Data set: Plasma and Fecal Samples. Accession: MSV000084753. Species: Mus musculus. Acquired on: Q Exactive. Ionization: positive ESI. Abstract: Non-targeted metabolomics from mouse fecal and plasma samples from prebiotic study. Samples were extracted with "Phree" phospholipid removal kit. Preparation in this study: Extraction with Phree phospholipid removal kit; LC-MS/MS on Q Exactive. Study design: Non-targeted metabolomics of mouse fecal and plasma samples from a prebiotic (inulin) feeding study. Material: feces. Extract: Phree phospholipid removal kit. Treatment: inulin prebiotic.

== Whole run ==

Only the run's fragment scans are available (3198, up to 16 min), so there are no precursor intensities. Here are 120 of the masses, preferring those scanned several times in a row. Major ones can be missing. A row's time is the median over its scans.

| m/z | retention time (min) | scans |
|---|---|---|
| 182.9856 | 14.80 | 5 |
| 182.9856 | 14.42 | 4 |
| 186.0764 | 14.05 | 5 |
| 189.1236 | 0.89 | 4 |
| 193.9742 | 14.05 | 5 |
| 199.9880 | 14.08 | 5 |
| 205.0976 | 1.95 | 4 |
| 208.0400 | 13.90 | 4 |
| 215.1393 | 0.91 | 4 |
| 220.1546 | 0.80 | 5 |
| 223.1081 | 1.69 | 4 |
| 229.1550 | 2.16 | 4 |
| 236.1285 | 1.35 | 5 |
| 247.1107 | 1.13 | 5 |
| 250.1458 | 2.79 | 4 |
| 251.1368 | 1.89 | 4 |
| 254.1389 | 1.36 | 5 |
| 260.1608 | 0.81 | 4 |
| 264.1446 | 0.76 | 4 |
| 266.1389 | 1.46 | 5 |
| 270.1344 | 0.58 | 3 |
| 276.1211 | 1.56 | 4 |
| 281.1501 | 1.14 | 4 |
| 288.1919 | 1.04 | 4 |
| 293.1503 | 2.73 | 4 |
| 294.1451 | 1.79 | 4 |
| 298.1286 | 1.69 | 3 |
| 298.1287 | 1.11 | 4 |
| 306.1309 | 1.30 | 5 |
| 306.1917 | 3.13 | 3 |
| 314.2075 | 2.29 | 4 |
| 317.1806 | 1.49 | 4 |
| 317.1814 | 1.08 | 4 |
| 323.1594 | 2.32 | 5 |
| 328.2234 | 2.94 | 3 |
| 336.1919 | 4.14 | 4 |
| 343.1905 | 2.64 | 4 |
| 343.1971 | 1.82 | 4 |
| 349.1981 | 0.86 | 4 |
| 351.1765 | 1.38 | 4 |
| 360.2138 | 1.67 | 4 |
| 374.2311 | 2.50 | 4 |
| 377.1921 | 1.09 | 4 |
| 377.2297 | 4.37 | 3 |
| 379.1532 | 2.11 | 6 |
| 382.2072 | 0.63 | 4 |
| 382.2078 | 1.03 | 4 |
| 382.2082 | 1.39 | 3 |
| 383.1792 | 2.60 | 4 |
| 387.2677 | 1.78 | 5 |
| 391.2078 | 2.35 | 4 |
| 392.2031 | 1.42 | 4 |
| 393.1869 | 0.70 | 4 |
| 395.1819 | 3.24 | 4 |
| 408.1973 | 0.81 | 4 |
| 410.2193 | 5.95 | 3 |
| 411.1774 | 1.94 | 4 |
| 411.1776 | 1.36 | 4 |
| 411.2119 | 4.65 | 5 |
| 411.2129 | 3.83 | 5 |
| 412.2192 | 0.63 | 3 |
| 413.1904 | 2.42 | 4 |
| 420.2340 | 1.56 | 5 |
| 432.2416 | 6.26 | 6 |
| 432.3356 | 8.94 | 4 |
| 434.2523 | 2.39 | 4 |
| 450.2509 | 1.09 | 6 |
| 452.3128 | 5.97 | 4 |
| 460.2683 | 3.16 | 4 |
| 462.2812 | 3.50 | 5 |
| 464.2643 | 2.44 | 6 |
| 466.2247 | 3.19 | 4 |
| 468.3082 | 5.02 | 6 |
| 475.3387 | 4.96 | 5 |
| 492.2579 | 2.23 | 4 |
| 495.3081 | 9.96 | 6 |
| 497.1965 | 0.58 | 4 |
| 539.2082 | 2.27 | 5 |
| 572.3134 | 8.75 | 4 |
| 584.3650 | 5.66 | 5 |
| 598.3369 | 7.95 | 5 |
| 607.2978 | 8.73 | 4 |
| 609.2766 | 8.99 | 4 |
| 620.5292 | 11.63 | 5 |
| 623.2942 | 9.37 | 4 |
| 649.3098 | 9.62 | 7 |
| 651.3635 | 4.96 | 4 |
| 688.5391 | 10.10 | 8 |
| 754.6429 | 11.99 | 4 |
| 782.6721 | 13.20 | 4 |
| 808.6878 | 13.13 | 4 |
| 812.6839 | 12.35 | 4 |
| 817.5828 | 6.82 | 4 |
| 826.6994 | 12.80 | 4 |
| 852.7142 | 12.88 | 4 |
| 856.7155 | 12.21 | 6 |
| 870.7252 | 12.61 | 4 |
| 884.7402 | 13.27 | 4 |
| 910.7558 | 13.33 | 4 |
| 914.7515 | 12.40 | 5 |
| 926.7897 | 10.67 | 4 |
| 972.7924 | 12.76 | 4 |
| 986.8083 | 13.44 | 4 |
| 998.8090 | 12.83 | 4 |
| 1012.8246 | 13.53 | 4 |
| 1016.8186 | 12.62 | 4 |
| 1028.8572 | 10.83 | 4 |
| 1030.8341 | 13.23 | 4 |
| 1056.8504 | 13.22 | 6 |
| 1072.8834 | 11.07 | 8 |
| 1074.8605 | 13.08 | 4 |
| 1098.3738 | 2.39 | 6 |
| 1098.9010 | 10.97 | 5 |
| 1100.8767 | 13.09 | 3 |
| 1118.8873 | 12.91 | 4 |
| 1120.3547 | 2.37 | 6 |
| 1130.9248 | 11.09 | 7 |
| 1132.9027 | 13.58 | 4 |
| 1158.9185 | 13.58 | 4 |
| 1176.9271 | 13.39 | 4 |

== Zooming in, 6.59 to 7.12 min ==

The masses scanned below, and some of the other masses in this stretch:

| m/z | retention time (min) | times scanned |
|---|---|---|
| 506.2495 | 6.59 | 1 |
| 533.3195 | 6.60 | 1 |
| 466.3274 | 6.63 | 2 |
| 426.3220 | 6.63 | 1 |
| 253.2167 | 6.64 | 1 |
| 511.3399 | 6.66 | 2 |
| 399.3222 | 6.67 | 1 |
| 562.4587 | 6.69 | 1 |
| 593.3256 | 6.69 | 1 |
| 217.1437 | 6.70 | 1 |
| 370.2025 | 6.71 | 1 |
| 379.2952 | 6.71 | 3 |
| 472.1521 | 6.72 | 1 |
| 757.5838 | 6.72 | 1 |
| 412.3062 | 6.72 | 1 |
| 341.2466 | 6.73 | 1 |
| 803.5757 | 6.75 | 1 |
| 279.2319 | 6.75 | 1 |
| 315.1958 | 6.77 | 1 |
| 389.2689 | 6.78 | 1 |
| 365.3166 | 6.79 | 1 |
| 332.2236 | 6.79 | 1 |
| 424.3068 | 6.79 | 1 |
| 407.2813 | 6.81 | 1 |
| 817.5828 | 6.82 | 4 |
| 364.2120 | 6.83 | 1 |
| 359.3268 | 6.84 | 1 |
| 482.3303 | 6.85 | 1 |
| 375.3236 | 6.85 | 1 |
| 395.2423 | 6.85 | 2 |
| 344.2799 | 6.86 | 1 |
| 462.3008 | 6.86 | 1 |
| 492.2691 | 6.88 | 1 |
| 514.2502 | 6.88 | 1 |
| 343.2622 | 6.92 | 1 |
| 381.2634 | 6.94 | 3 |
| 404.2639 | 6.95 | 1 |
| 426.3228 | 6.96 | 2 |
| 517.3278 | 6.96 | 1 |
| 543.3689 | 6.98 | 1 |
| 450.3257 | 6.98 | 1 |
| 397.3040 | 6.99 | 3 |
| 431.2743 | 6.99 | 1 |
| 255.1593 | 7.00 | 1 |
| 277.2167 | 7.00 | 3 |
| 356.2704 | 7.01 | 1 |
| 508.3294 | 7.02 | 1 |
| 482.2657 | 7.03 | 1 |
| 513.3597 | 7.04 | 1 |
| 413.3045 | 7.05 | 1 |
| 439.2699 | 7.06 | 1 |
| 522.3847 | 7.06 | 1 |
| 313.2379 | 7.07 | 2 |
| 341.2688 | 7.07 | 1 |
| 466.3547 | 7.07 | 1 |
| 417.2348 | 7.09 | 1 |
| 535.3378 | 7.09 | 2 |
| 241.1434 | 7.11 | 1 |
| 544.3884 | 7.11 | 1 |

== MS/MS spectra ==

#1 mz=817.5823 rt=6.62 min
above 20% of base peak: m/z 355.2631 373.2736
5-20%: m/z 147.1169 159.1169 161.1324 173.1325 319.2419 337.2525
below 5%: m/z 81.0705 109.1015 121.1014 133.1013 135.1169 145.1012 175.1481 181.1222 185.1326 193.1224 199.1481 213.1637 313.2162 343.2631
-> The ion is C48H81O10+. Confidence 1.00. Class: Steroids and steroid derivatives.
Fragment ions:
  81.0705: C6H9+
  135.1169: C10H15+
  145.1012: C11H13+
  147.1169: C11H15+
  159.1169: C12H15+
  161.1324: C12H17+
  173.1325: C13H17+
  199.1481: C15H19+
  213.1637: C16H21+
  319.2419: C24H31+
  337.2525: C24H33O+
  355.2631: C24H35O2+
  373.2736: C24H37O3+

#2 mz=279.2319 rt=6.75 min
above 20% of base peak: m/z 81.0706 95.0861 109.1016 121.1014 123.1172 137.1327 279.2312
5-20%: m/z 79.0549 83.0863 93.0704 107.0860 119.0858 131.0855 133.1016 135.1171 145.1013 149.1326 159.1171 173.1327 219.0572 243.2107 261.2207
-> FA 18:3, C18H30O2, [M+H]+ (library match).
Fragment ions:
  79.0549: C6H7+
  81.0706: C6H9+
  83.0863: C6H11+
  93.0704: C7H9+
  95.0861: C7H11+
  107.0860: C8H11+
  109.1016: C8H13+
  119.0858: C9H11+
  121.1014: C9H13+
  123.1172: C9H15+
  131.0855: C10H11+
  133.1016: C10H13+
  135.1171: C10H15+
  137.1327: C10H17+
  145.1013: C11H13+
  149.1326: C11H17+
  243.2107: C18H27+ (loss of 2 H2O)
  261.2207: C18H29O+ (loss of H2O)
  279.2312: C18H31O2+ (precursor)

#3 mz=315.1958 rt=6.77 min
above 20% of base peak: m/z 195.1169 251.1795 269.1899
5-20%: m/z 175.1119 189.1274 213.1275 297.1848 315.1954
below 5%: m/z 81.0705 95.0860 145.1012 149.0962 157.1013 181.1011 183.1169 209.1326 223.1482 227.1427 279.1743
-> The ion is C20H27O3+. Confidence 1.00.
Fragment ions:
  95.0860: C7H11+
  175.1119: C12H15O+
  189.1274: C13H17O+
  195.1169: C15H15+
  209.1326: C16H17+
  213.1275: C15H17O+
  223.1482: C17H19+ (loss of C3H8O3)
  251.1795: C19H23+ (loss of CH2O2 + H2O)
  269.1899: C19H25O+ (loss of CH2O2)
  279.1743: C20H23O+ (loss of 2 H2O)
  297.1848: C20H25O2+ (loss of H2O)
  315.1954: C20H27O3+ (precursor)

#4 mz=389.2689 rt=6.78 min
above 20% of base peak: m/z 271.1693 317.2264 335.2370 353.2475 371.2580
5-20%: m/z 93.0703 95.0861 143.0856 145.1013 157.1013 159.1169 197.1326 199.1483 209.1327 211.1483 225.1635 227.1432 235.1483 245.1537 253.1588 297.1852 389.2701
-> The ion is C24H37O4+. Confidence 1.00.
Fragment ions:
  93.0703: C7H9+
  95.0861: C7H11+
  143.0856: C11H11+
  145.1013: C11H13+
  157.1013: C12H13+
  159.1169: C12H15+
  197.1326: C15H17+
  199.1483: C15H19+
  209.1327: C16H17+
  211.1483: C16H19+
  225.1635: C17H21+
  227.1432: C16H19O+
  245.1537: C16H21O2+
  271.1693: C18H23O2+
  317.2264: C24H29+
  335.2370: C24H31O+ (loss of 3 H2O)
  353.2475: C24H33O2+ (loss of 2 H2O)
  371.2580: C24H35O3+ (loss of H2O)
  389.2701: C24H37O4+ (precursor)

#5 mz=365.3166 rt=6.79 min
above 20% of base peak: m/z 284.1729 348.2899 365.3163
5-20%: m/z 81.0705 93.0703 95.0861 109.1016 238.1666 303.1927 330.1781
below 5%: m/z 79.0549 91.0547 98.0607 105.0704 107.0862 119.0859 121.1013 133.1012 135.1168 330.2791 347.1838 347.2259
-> A weak lead: FA 18:3;O amide of putrescine, C22H40N2O2, [M+H]+. Confidence 0.59.
Fragment ions:
  79.0549: C6H7+
  81.0705: C6H9+
  91.0547: C7H7+
  93.0703: C7H9+
  95.0861: C7H11+
  98.0607: C5H8NO+
  105.0704: C8H9+
  107.0862: C8H11+
  109.1016: C8H13+
  119.0859: C9H11+
  121.1013: C9H13+
  133.1012: C10H13+
  135.1168: C10H15+
  330.2791: C22H36NO+ (loss of H2O + NH3)
  348.2899: C22H38NO2+ (loss of NH3)
  365.3163: C22H41N2O2+ (precursor)

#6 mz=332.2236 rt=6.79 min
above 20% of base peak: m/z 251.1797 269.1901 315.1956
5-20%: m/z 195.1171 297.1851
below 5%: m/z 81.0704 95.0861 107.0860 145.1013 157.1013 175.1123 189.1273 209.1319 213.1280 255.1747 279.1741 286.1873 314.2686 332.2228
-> Ion C20H30NO3+, likely [M+NH4]+ of C20H26O3; structure open. Confidence 0.91.
Fragment ions:
  175.1123: C12H15O+
  213.1280: C15H17O+
  251.1797: C19H23+
  269.1901: C19H25O+ (loss of CH5NO2)
  297.1851: C20H25O2+ (loss of H2O + NH3)
  315.1956: C20H27O3+ (loss of NH3)
  332.2228: C20H30NO3+ (precursor)

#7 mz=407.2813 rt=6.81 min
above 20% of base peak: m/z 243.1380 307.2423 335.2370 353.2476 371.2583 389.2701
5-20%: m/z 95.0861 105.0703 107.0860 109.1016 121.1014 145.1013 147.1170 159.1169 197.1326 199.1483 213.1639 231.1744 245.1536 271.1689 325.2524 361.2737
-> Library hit: 3-alpha-7-beta-12-keto; C24H38O5; [M+H]+; CC(CCC(=O)O)C1CCC2C3C(O)CC4CC(O)CCC4(C)C3CC(=O)C12C.
Fragment ions:
  95.0861: C7H11+
  105.0703: C8H9+
  107.0860: C8H11+
  109.1016: C8H13+
  121.1014: C9H13+
  145.1013: C11H13+
  147.1170: C11H15+
  159.1169: C12H15+
  197.1326: C15H17+
  199.1483: C15H19+
  213.1639: C16H21+
  231.1744: C16H23O+
  245.1536: C16H21O2+
  307.2423: C23H31+
  325.2524: C23H33O+
  335.2370: C24H31O+
  353.2476: C24H33O2+ (loss of 3 H2O)
  371.2583: C24H35O3+ (loss of 2 H2O)
  389.2701: C24H37O4+ (loss of H2O)

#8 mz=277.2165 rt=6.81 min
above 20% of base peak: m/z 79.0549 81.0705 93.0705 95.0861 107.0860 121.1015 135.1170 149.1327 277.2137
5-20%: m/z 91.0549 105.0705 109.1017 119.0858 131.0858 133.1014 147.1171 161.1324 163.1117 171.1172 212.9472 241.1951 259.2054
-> C18H30O3, seen as [M+H-H2O]+: FA 18:3;O.
Fragment ions:
  79.0549: C6H7+
  81.0705: C6H9+
  91.0549: C7H7+
  93.0705: C7H9+
  95.0861: C7H11+
  105.0705: C8H9+
  107.0860: C8H11+
  109.1017: C8H13+
  119.0858: C9H11+
  121.1015: C9H13+
  131.0858: C10H11+
  133.1014: C10H13+
  135.1170: C10H15+
  147.1171: C11H15+
  149.1327: C11H17+
  161.1324: C12H17+
  163.1117: C11H15O+
  241.1951: C18H25+ (loss of 2 H2O)
  259.2054: C18H27O+ (loss of H2O)
  277.2137: C18H29O2+ (precursor)

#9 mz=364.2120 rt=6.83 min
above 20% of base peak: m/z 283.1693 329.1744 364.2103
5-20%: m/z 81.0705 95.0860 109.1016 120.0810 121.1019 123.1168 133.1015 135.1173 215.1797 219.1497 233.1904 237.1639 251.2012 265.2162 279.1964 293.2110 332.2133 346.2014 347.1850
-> Mass differences fit NH3 to 347.1850, H2O to 346.2014, H2O + NH3 to 329.1744. Small ions: 135.1173 C10H15+, 133.1015 C10H13+, 123.1168 C9H15+, 121.1019 C9H13+, 120.0810 C8H10N+, 109.1016 C8H13+, 95.0860 C7H11+, 81.0705 C6H9+. Formula: undetermined. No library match.

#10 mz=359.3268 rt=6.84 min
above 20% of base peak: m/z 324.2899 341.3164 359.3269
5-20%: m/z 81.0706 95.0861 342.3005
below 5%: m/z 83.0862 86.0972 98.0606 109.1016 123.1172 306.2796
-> Ion C20H43N2O3+, likely [M+H]+ of C20H42N2O3; structure open. Confidence 0.89.
Structure candidates for C20H42N2O3 [M+H]+, most likely first:
  NCCCCNC(=O)CCCCCCCCC(O)CCCCCCO (in silico), p=0.08
  NCCCCNC(=O)CCCCCCCC(O)CCCCCCCO (in silico), p=0.07
  none of these, p=0.85
Fragment ions:
  81.0706: C6H9+
  95.0861: C7H11+
  109.1016: C8H13+
  306.2796: C20H36NO+ (loss of 2 H2O + NH3)
  324.2899: C20H38NO2+ (loss of H2O + NH3)
  341.3164: C20H41N2O2+ (loss of H2O)
  342.3005: C20H40NO3+ (loss of NH3)
  359.3269: C20H43N2O3+ (precursor)

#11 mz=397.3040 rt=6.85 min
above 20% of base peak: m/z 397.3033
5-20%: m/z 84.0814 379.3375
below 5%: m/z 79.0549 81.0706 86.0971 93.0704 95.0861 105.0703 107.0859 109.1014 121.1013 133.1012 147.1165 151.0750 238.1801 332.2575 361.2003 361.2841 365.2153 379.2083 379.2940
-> Ion C20H42N2NaO4+, likely [M+Na]+ of C20H42N2O4; structure open. This ion alone may not settle the call. Confidence 0.76.
Fragment ions:
  79.0549: C6H7+
  81.0706: C6H9+
  84.0814: C5H10N+
  86.0971: C5H12N+
  93.0704: C7H9+
  95.0861: C7H11+
  105.0703: C8H9+
  107.0859: C8H11+
  109.1014: C8H13+
  121.1013: C9H13+
  133.1012: C10H13+
  147.1165: C11H15+
  151.0750: C9H11O2+
  379.2940: C20H40N2NaO3+ (loss of H2O)
  397.3033: C20H42N2NaO4+ (precursor)

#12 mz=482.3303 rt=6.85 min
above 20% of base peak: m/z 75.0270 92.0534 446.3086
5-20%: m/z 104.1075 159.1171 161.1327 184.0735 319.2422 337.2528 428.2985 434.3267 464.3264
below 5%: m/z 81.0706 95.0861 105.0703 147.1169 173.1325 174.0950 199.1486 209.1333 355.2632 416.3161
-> Ion C27H48NO4S+, likely [M+H]+ of C27H47NO4S; structure open. Confidence 0.95.
Structure candidates for C27H47NO4S [M+H]+, most likely first:
  CSCCNC(=O)CCC(C)C1CCC2C3C(O)CC4CC(O)CCC4(C)C3CC(O)C12C, p=0.45
  CSCCNC(=O)CCC(C)C1CCC2C3C(O)C(O)C4CC(O)CCC4(C)C3CCC12C, p=0.14
  CSCCNC(=O)CCC(C)C1C(O)CC2C3C(O)CC4CC(O)CCC4(C)C3CCC21C (in silico), p=0.03
  none of these, p=0.38
Fragment ions:
  75.0270: C3H7S+
  92.0534: C3H10NS+
  104.1075: C5H14NO+
  159.1171: C12H15+
  161.1327: C12H17+
  174.0950: C8H16NOS+
  319.2422: C24H31+
  337.2528: C24H33O+
  428.2985: C27H42NOS+ (loss of 3 H2O)
  434.3267: C26H44NO4+ (loss of CH4S)
  446.3086: C27H44NO2S+ (loss of 2 H2O)

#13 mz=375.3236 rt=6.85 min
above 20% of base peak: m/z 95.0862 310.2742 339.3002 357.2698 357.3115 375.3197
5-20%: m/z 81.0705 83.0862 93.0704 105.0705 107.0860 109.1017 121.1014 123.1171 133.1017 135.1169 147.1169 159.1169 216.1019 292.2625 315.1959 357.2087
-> Ion C20H43N2O4+, likely [M+H]+ of C20H42N2O4; structure open. Confidence 0.79.
Fragment ions:
  81.0705: C6H9+
  83.0862: C6H11+
  93.0704: C7H9+
  95.0862: C7H11+
  105.0705: C8H9+
  107.0860: C8H11+
  109.1017: C8H13+
  121.1014: C9H13+
  123.1171: C9H15+
  133.1017: C10H13+
  135.1169: C10H15+
  147.1169: C11H15+
  159.1169: C12H15+
  310.2742: C19H36NO2+
  339.3002: C20H39N2O2+ (loss of 2 H2O)
  357.3115: C20H41N2O3+ (loss of H2O)
  375.3197: C20H43N2O4+ (precursor)

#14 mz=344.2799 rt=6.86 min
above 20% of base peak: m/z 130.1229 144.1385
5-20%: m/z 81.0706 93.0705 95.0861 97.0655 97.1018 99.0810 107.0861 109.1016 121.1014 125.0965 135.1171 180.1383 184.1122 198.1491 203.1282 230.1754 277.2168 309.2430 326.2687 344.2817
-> The ion is C19H38NO4+. Confidence 0.95.
Fragment ions:
  81.0706: C6H9+
  93.0705: C7H9+
  95.0861: C7H11+
  97.0655: C6H9O+
  97.1018: C7H13+
  99.0810: C6H11O+
  107.0861: C8H11+
  109.1016: C8H13+
  121.1014: C9H13+
  125.0965: C8H13O+
  130.1229: C7H16NO+
  135.1171: C10H15+
  144.1385: C8H18NO+
  180.1383: C11H18NO+
  198.1491: C11H20NO2+
  203.1282: C10H19O4+
  230.1754: C12H24NO3+
  277.2168: C18H29O2+
  309.2430: C19H33O3+ (loss of H2O + NH3)
  326.2687: C19H36NO3+ (loss of H2O)
  344.2817: C19H38NO4+ (precursor)

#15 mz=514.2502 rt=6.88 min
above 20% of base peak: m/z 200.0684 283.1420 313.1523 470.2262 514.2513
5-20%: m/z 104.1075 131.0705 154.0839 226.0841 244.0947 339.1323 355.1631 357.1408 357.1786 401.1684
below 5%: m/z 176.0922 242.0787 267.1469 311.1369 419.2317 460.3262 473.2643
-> Small ions: 131.0705 C6H11O3+, 104.1075 C5H14NO+. Formula: undetermined. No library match.

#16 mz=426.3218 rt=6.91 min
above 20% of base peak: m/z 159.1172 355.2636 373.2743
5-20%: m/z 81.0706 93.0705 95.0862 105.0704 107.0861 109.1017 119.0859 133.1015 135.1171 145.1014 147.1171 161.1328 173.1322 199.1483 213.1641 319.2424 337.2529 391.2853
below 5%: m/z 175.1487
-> Muricholic acid, CC(CCC(=O)O)C1CCC2C3C(O)C(O)C4CC(O)CCC4(C)C3CCC12C or a close isomer (C24H40O5, [M+NH4]+). Confidence 0.94.
Structure candidates for C24H40O5 [M+NH4]+, most likely first:
  Muricholic acid, CC(CCC(=O)O)C1CCC2C3C(O)C(O)C4CC(O)CCC4(C)C3CCC12C, p=0.48
  CC(CCC(=O)O)C1CCC2C3C(O)CC4CC(O)CCC4(C)C3C(O)CC12C, p=0.05
  none of these, p=0.47
Fragment ions:
  81.0706: C6H9+
  93.0705: C7H9+
  95.0862: C7H11+
  105.0704: C8H9+
  107.0861: C8H11+
  109.1017: C8H13+
  119.0859: C9H11+
  133.1015: C10H13+
  135.1171: C10H15+
  145.1014: C11H13+
  147.1171: C11H15+
  159.1172: C12H15+
  161.1328: C12H17+
  173.1322: C13H17+
  175.1487: C13H19+
  199.1483: C15H19+
  213.1641: C16H21+
  337.2529: C24H33O+
  355.2636: C24H35O2+
  373.2743: C24H37O3+ (loss of 2 H2O + NH3)
  391.2853: C24H39O4+ (loss of H2O + NH3)

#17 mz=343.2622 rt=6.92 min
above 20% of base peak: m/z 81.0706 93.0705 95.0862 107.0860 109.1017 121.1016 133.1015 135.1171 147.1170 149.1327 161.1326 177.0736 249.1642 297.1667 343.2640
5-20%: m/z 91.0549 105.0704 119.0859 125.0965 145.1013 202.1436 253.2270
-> The ion is C23H35O2+. Confidence 0.99.
Fragment ions:
  81.0706: C6H9+
  91.0549: C7H7+
  93.0705: C7H9+
  95.0862: C7H11+
  105.0704: C8H9+
  107.0860: C8H11+
  109.1017: C8H13+
  119.0859: C9H11+
  121.1016: C9H13+
  125.0965: C8H13O+
  133.1015: C10H13+
  135.1171: C10H15+
  145.1013: C11H13+
  147.1170: C11H15+
  149.1327: C11H17+
  161.1326: C12H17+
  343.2640: C23H35O2+ (precursor)

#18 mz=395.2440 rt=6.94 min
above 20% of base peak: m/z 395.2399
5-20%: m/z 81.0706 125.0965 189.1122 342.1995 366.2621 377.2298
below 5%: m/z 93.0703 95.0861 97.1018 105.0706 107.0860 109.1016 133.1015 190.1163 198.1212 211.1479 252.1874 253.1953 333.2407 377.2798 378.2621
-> Small ions: 133.1015 C10H13+, 125.0965 C8H13O+, 109.1016 C8H13+, 107.0860 C8H11+, 105.0706 C8H9+, 97.1018 C7H13+, 95.0861 C7H11+, 93.0703 C7H9+, 81.0706 C6H9+. Formula: undetermined. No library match.

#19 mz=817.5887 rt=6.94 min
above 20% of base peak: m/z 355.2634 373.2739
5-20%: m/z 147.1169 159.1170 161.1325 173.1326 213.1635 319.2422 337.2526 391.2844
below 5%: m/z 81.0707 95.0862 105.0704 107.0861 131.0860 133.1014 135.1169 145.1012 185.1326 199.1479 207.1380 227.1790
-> Small ions: 173.1326 C13H17+, 161.1325 C12H17+, 159.1170 C12H15+, 147.1169 C11H15+. Formula: undetermined. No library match.

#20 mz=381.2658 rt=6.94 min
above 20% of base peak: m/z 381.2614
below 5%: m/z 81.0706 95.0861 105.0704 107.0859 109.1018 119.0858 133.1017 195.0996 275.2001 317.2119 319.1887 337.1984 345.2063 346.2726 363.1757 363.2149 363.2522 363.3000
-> Small ions: 133.1017 C10H13+, 119.0858 C9H11+, 109.1018 C8H13+, 107.0859 C8H11+, 105.0704 C8H9+, 95.0861 C7H11+, 81.0706 C6H9+. Formula: undetermined. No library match.

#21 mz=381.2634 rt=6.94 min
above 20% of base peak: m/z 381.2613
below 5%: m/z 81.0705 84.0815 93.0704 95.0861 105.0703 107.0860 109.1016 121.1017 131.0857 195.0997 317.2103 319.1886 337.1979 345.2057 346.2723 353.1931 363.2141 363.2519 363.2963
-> Small ions: 131.0857 C10H11+, 121.1017 C9H13+, 109.1016 C8H13+, 107.0860 C8H11+, 105.0703 C8H9+, 95.0861 C7H11+, 93.0704 C7H9+, 84.0815 C5H10N+, 81.0705 C6H9+. Formula: undetermined. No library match.

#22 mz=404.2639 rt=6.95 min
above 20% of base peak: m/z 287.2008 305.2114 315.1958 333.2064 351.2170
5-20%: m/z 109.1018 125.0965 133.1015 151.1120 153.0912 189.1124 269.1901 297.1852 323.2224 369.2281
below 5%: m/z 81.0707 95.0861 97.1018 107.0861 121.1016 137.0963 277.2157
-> Ion C20H38NO7+, likely [M+NH4]+ of C20H34O7; structure open. Confidence 0.98.
Fragment ions:
  81.0707: C6H9+
  95.0861: C7H11+
  107.0861: C8H11+
  109.1018: C8H13+
  125.0965: C8H13O+
  133.1015: C10H13+
  137.0963: C9H13O+
  151.1120: C10H15O+
  153.0912: C9H13O2+
  189.1124: C9H17O4+
  269.1901: C19H25O+
  287.2008: C19H27O2+
  305.2114: C19H29O3+
  315.1958: C20H27O3+
  323.2224: C19H31O4+
  333.2064: C20H29O4+
  351.2170: C20H31O5+ (loss of 2 H2O + NH3)
  369.2281: C20H33O6+ (loss of H2O + NH3)

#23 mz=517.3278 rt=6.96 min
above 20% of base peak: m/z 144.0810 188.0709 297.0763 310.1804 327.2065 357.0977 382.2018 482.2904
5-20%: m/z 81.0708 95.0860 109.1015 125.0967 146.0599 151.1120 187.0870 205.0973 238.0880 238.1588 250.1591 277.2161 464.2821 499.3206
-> Ion C29H45N2O6+, likely [M+H]+ of C29H44N2O6; structure open. Confidence 0.88. Class: Carboxylic acids and derivatives. This scan alone may not settle the call.
Fragment ions:
  81.0708: C6H9+
  95.0860: C7H11+
  109.1015: C8H13+
  125.0967: C8H13O+
  144.0810: C10H10N+
  146.0599: C9H8NO+
  151.1120: C10H15O+
  187.0870: C11H11N2O+
  188.0709: C11H10NO2+
  205.0973: C11H13N2O2+
  238.1588: C17H20N+
  250.1591: C18H20N+
  277.2161: C18H29O2+
  310.1804: C20H24NO2+
  327.2065: C20H27N2O2+
  464.2821: C29H38NO4+ (loss of 2 H2O + NH3)
  482.2904: C29H40NO5+ (loss of H2O + NH3)

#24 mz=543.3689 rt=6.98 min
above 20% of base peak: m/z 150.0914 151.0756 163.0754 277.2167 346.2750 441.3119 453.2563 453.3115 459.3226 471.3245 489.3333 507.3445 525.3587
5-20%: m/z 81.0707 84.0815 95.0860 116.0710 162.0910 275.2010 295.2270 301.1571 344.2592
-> Mass differences fit H2O to 525.3587. Small ions: 150.0914 C9H12NO+, 116.0710 C5H10NO2+, 95.0860 C7H11+, 84.0815 C5H10N+, 81.0707 C6H9+. Formula: undetermined. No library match.

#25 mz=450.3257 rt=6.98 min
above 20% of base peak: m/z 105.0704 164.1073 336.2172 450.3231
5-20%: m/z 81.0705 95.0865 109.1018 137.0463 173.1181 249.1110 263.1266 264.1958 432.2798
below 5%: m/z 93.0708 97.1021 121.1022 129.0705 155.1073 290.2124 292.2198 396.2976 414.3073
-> Small ions: 173.1181 C9H17O3+, 164.1073 C10H14NO+, 109.1018 C8H13+, 105.0704 C8H9+, 95.0865 C7H11+, 81.0705 C6H9+. Formula: undetermined. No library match.

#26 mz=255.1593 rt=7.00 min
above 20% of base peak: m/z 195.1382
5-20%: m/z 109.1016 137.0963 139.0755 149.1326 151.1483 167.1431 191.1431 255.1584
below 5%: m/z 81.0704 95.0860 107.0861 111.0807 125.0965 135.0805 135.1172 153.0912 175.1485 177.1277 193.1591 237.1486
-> The ion is C14H23O4+. Confidence 0.99.
Fragment ions:
  95.0860: C7H11+
  109.1016: C8H13+
  125.0965: C8H13O+
  137.0963: C9H13O+
  139.0755: C8H11O2+
  149.1326: C11H17+
  151.1483: C11H19+
  167.1431: C11H19O+ (loss of C3H4O3)
  191.1431: C13H19O+ (loss of CH2O2 + H2O)
  195.1382: C12H19O2+ (loss of C2H4O2)
  255.1584: C14H23O4+ (precursor)

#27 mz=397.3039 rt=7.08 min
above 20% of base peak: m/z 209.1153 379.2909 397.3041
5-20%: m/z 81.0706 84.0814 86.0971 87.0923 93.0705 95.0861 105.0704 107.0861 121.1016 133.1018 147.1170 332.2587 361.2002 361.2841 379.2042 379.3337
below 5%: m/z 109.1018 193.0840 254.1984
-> Ion C20H42N2NaO4+, likely [M+Na]+ of C20H42N2O4; structure open. This ion alone may not settle the call. Confidence 0.71.
Fragment ions:
  81.0706: C6H9+
  84.0814: C5H10N+
  86.0971: C5H12N+
  87.0923: C4H11N2+
  93.0705: C7H9+
  95.0861: C7H11+
  105.0704: C8H9+
  107.0861: C8H11+
  109.1018: C8H13+
  121.1016: C9H13+
  133.1018: C10H13+
  147.1170: C11H15+
  209.1153: C10H18NaO3+
  397.3041: C20H42N2NaO4+ (precursor)

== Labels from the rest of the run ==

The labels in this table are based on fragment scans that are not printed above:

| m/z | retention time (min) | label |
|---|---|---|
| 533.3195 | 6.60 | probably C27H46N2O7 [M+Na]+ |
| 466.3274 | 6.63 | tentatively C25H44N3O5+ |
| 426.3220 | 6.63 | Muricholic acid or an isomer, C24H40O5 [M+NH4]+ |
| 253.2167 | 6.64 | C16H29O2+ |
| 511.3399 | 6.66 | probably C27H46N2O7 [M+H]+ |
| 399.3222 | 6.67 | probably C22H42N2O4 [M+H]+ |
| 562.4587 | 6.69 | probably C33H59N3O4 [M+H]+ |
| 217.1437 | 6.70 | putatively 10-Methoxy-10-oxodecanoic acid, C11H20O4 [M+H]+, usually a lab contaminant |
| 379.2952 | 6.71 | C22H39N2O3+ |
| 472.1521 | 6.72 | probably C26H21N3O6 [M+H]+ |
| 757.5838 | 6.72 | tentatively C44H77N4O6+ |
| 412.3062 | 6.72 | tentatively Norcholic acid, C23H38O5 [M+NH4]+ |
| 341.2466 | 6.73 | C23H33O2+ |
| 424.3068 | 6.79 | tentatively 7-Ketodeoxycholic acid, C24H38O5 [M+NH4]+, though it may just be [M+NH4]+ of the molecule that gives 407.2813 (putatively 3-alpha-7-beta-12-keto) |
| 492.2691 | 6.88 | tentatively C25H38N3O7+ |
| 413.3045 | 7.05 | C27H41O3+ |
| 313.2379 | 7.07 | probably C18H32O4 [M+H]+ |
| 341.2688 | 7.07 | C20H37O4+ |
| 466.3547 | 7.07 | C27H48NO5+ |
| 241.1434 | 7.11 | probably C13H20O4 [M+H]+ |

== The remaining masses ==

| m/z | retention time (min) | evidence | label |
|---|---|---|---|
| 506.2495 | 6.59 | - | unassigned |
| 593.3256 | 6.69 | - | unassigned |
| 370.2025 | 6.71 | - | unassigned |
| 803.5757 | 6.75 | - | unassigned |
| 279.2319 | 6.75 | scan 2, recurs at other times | putatively FA 18:3, C18H30O2 [M+H]+ (perhaps background, or a peak's tail) |
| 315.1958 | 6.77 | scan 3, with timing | probably [M+H]+ of the molecule that gives 332.2236 (C20H26O3) |
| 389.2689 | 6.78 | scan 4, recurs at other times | C24H37O4+ (perhaps background, or a peak's tail) |
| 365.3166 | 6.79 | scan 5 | tentatively FA 18:3;O amide of putrescine, C22H40N2O2 [M+H]+ |
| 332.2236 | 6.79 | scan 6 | probably C20H26O3 [M+NH4]+ |
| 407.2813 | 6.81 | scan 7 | putatively 3-alpha-7-beta-12-keto, C24H38O5 [M+H]+ |
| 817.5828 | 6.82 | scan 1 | C48H81O10+ |
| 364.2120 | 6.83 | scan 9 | unassigned |
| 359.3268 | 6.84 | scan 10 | probably C20H42N2O3 [M+H]+ |
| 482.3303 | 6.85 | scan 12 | probably C27H47NO4S [M+H]+ |
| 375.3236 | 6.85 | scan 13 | probably C20H42N2O4 [M+H]+ |
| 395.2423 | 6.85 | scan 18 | unassigned |
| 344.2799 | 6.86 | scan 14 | C19H38NO4+ |
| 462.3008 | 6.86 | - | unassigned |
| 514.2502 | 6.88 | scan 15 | unassigned |
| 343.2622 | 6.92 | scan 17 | C23H35O2+ |
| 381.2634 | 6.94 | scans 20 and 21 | unassigned |
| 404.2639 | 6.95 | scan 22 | probably C20H34O7 [M+NH4]+ |
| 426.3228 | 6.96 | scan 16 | Muricholic acid or an isomer, C24H40O5 [M+NH4]+ |
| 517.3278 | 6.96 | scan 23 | probably C29H44N2O6 [M+H]+ |
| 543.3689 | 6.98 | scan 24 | unassigned |
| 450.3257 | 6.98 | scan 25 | unassigned |
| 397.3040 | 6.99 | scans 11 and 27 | probably C20H42N2O4 [M+Na]+ |
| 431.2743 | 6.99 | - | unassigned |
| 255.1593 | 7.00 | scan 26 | C14H23O4+ |
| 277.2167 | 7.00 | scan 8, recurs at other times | putatively FA 18:3;O, C18H30O3 [M+H-H2O]+ (perhaps background, or a peak's tail) |
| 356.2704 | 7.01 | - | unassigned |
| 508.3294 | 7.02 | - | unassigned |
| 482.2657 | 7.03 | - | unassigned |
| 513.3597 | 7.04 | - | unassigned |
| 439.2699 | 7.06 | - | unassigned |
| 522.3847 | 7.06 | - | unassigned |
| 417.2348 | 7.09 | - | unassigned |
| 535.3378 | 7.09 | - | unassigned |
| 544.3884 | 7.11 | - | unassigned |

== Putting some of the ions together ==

- At 6.79 min, 2 masses probably come from one molecule, C20H26O3: 332.2236 [M+NH4]+ and 315.1958 [M+H]+.